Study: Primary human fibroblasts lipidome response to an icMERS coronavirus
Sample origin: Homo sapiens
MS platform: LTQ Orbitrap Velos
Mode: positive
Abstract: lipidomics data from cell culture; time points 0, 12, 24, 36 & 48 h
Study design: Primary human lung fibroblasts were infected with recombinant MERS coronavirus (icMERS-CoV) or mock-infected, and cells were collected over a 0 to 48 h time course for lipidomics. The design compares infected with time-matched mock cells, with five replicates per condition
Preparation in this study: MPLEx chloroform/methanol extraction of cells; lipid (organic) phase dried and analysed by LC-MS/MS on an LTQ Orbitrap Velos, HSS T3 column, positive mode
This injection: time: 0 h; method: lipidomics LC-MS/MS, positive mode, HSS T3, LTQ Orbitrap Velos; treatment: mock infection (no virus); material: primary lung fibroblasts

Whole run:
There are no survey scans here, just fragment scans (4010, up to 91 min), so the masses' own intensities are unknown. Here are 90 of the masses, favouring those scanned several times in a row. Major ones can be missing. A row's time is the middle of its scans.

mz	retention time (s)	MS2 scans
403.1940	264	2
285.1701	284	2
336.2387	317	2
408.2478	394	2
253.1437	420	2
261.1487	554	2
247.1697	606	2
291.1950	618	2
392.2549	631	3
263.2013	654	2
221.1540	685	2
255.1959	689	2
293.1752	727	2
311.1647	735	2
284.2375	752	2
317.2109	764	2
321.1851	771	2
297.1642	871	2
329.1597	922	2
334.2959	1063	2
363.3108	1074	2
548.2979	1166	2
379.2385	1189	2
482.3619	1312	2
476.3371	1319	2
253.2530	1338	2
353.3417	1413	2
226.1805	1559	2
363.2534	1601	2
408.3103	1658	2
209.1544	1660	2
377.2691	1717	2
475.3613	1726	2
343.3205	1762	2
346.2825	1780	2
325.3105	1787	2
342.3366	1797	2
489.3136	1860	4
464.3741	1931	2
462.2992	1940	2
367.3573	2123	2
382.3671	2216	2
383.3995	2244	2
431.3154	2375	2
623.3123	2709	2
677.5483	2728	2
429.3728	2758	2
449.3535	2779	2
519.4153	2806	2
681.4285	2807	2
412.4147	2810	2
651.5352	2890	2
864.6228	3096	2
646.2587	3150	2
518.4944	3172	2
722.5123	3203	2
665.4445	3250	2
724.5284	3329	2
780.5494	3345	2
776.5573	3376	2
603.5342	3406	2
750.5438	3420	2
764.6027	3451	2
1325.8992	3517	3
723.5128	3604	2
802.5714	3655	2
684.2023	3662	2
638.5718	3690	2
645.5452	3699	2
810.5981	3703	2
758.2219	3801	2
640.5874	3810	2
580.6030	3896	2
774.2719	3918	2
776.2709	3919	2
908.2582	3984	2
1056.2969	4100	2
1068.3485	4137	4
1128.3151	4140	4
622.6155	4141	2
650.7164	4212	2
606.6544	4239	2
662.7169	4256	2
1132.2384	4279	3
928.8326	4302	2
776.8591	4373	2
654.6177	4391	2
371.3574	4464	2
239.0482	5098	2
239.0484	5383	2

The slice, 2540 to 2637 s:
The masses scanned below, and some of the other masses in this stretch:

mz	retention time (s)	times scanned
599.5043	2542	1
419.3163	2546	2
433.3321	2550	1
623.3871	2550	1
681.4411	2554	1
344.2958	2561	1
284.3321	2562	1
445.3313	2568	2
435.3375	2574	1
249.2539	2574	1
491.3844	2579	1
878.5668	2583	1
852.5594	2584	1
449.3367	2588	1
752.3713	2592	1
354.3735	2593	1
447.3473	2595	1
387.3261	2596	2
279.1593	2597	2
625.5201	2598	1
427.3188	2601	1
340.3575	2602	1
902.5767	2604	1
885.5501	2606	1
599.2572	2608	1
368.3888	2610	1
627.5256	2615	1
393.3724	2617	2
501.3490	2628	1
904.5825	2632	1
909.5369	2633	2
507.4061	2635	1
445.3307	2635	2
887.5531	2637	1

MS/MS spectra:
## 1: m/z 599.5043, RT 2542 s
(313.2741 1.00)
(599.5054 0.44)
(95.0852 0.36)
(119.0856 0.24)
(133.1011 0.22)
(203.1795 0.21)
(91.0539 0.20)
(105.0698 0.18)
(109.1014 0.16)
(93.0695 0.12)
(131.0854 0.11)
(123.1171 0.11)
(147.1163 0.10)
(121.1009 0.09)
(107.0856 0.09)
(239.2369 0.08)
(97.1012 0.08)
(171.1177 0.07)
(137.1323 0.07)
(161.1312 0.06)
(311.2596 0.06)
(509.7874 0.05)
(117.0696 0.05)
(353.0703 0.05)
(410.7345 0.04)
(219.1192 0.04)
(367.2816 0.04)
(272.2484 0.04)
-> Tentative composition C39H67O4+. (p = 0.68).
Fragment ions:
  91.0539: C7H7+
  93.0695: C7H9+
  95.0852: C7H11+
  97.1012: C7H13+
  105.0698: C8H9+
  107.0856: C8H11+
  109.1014: C8H13+
  117.0696: C9H9+
  119.0856: C9H11+
  121.1009: C9H13+
  123.1171: C9H15+
  131.0854: C10H11+
  133.1011: C10H13+
  137.1323: C10H17+
  147.1163: C11H15+
  171.1177: C13H15+
  203.1795: C15H23+
  239.2369: C16H31O+
  311.2596: C19H35O3+
  313.2741: C19H37O3+
  599.5054: C39H67O4+ (precursor)

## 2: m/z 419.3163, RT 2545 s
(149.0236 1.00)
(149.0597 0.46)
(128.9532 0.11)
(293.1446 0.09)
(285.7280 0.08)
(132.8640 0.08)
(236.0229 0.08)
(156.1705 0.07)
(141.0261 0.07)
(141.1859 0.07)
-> Likely formula C26H42O4 ([M+H]+, ion C26H43O4+). (p = 0.74). Class: Benzene and substituted derivatives.
Fragment ions:
  149.0236: C8H5O3+
  149.0597: C9H9O2+
Chance of each structure for C26H42O4 [M+H]+:
  Diisononyl phthalate, CC(C)CCCCCCOC(=O)c1ccccc1C(=O)OCCCCCCC(C)C (18%)
  Octyl decyl phthalate, CCCCCCCCCCOC(=O)c1ccccc1C(=O)OCCCCCCCC (4%)
  2-O-(5-methylhexyl) 1-O-undecyl benzene-1,2-dicarboxylate, CCCCCCCCCCCOC(=O)c1ccccc1C(=O)OCCCCC(C)C (3%)
  not listed (75%)

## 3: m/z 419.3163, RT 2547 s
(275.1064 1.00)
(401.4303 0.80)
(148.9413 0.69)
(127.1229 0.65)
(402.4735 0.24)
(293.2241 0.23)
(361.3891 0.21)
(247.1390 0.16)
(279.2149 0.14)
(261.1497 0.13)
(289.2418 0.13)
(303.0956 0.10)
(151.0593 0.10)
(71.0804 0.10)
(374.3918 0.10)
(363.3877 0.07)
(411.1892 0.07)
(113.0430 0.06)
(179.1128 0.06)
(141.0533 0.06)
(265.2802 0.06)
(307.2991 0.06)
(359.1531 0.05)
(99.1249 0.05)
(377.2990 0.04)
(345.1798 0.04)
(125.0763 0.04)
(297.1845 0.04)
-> The ion is C26H43O4+. This scan alone may not settle the call. Some main peaks are unassigned, so the spectrum may be mixed.

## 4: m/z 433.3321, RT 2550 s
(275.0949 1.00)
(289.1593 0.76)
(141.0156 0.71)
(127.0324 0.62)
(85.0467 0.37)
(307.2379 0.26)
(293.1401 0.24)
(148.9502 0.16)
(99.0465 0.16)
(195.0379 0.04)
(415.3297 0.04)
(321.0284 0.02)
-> Tentative composition C27H45O4+. This scan alone may not settle the call. Some main peaks are unassigned, so the spectrum may be mixed.

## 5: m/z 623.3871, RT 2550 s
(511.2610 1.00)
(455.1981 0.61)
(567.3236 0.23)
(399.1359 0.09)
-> Candidate ion formulas, none certain: C45H51O2+ 0.24. Precursor loses C4H8 to 567.3236.

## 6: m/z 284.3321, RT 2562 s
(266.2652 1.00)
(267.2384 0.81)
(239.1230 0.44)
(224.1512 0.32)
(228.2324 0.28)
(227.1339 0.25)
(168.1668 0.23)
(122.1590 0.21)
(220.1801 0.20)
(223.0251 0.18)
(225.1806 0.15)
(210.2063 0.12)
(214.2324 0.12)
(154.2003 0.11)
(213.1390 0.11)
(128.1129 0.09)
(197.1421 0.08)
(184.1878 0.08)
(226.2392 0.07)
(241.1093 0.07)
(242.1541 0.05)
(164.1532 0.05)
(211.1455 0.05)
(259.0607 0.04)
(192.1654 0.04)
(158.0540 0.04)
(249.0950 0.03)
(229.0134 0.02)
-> Tentative composition C19H42N+. This scan alone may not settle the call. Some main peaks are unassigned, so the spectrum may be mixed.

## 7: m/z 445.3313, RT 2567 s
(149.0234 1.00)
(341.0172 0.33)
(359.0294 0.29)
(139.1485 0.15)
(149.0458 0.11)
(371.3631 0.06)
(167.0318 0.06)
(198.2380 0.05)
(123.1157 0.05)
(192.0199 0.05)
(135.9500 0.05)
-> Likely formula C28H44O4 ([M+H]+, ion C28H45O4+). (p = 0.82).
Fragment ions:
  139.1485: C10H19+
  149.0234: C8H5O3+
Chance of each structure for C28H44O4 [M+H]+:
  CCCCCCC=CCCOC(=O)c1ccccc1C(=O)OCCCCCCCCCC (in silico) (11%)
  not listed (89%)

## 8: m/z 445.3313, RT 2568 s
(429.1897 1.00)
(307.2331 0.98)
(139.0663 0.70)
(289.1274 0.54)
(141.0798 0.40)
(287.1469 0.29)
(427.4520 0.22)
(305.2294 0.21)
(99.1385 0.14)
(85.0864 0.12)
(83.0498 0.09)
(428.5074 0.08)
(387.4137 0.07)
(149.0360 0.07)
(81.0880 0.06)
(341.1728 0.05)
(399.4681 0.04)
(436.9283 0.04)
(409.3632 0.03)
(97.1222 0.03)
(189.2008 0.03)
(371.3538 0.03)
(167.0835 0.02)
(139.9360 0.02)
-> Tentative composition C28H45O4+. This scan alone may not settle the call. Some main peaks are unassigned, so the spectrum may be mixed.

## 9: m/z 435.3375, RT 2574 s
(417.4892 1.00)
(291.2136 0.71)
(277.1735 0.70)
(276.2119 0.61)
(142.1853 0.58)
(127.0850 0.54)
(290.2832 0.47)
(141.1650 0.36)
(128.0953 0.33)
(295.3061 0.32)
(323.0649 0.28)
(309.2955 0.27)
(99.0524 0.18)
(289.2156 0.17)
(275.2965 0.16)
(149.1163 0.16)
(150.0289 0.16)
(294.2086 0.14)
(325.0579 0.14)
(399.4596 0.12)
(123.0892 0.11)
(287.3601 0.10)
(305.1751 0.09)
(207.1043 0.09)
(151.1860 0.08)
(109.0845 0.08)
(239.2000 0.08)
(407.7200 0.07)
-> By mass alone: 150.0289 C6H4N3O2+, 149.1163 C7H17O3+.

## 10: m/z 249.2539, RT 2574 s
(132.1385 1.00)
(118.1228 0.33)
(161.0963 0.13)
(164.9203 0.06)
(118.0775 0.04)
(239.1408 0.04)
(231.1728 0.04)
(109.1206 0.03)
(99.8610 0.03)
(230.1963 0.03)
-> By mass alone: 132.1385 C7H18NO+, 118.1228 C6H16NO+.

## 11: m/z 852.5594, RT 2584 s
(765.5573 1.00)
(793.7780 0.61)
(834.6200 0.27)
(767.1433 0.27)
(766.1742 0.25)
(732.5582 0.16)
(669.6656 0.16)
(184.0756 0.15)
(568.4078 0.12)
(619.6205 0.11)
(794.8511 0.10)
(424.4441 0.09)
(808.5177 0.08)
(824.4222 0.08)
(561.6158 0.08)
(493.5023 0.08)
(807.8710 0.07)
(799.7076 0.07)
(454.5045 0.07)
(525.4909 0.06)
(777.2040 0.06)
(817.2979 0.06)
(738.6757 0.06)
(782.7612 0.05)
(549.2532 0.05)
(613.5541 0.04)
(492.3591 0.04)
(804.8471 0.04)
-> Tentative composition C43H83NO13P+. Another ion of the same compound would help confirm this. Some main peaks are unassigned, so the spectrum may be mixed.

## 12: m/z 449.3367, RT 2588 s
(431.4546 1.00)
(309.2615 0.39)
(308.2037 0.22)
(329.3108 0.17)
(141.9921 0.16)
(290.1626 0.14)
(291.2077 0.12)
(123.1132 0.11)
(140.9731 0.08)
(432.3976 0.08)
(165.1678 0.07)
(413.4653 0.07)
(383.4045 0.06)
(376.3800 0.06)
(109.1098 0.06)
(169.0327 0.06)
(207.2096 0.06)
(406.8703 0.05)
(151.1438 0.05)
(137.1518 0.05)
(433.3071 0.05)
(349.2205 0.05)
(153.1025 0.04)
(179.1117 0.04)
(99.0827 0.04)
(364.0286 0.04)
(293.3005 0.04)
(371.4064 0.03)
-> Tentative composition C26H45N2O4+. This scan alone may not settle the call. Some main peaks are unassigned, so the spectrum may be mixed.

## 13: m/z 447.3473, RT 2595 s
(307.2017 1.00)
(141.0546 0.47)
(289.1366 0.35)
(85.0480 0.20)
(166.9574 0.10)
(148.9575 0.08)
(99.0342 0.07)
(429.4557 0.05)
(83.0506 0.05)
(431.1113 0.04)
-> Tentative composition C28H47O4+. This scan alone may not settle the call. Some main peaks are unassigned, so the spectrum may be mixed.

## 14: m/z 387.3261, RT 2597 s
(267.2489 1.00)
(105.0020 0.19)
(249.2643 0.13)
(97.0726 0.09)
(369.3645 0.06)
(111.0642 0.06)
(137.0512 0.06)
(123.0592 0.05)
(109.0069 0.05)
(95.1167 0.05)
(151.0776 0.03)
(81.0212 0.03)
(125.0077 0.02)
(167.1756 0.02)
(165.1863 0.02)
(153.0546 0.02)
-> The ion is C26H43O2+. This scan alone may not settle the call. Some main peaks are unassigned, so the spectrum may be mixed.

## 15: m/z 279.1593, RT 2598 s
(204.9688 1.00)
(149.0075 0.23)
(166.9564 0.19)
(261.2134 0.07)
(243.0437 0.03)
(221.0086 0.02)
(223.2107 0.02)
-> The ion is C16H23O4+. This scan alone may not settle the call. Some main peaks are unassigned, so the spectrum may be mixed.

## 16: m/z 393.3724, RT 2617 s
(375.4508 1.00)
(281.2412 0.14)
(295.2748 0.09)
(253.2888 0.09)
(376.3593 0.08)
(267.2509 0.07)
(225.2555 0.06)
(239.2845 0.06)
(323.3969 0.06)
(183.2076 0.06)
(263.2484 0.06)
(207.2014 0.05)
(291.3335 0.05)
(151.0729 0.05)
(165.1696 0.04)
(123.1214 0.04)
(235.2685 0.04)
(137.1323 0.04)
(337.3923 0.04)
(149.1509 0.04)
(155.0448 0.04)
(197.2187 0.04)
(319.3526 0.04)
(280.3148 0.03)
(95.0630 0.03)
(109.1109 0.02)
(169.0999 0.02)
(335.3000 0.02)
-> Tentative composition C26H49O2+. This scan alone may not settle the call. Some main peaks are unassigned, so the spectrum may be mixed.

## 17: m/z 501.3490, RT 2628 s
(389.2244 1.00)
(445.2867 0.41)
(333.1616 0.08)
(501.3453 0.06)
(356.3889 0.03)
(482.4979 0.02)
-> Likely formula C31H49O3P ([M+H]+, ion C31H50O3P+). (p = 0.97). Class: Benzene and substituted derivatives.
Fragment ions:
  333.1616: C19H26O3P+
  389.2244: C23H34O3P+
  445.2867: C27H42O3P+ (loss of C4H8)
  501.3453: C31H50O3P+ (precursor)

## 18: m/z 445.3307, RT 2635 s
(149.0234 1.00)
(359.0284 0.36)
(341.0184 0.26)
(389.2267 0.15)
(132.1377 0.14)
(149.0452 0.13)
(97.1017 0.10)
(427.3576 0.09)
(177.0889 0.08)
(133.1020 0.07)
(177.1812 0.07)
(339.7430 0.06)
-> By mass alone: 133.1020 C10H13+, 132.1377 C7H18NO+, 97.1017 C7H13+.

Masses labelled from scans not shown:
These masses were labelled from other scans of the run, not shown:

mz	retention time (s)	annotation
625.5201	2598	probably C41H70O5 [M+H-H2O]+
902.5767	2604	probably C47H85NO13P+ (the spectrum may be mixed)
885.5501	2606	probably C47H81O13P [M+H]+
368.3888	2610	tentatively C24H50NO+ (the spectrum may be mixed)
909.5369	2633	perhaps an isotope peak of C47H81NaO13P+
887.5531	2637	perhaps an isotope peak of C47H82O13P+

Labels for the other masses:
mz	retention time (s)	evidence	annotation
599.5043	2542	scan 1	tentatively C39H67O4+
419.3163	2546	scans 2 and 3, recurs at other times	probably C26H42O4 [M+H]+ (perhaps background, or a peak's tail)
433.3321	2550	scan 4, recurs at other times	tentatively C27H45O4+ (the spectrum may be mixed) (perhaps background, or a peak's tail)
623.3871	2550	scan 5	no label
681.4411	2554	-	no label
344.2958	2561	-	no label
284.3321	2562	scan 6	tentatively C19H42N+ (the spectrum may be mixed)
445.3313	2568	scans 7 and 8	probably C28H44O4 [M+H]+
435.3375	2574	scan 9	no label
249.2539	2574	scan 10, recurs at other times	no label (perhaps background, or a peak's tail)
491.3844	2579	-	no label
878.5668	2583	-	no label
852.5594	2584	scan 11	tentatively C43H83NO13P+ (the spectrum may be mixed)
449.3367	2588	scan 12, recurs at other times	tentatively C26H45N2O4+ (the spectrum may be mixed) (perhaps background, or a peak's tail)
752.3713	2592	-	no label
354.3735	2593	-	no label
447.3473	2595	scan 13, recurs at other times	tentatively C28H47O4+ (the spectrum may be mixed) (perhaps background, or a peak's tail)
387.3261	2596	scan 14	probably C26H43O2+ (the spectrum may be mixed)
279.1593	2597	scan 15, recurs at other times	probably C16H23O4+ (the spectrum may be mixed) (perhaps background, or a peak's tail)
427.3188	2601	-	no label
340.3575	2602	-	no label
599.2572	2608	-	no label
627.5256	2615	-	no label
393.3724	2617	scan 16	tentatively C26H49O2+ (the spectrum may be mixed)
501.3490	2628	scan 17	probably C31H49O3P [M+H]+
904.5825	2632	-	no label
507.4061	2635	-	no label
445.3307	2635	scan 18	no label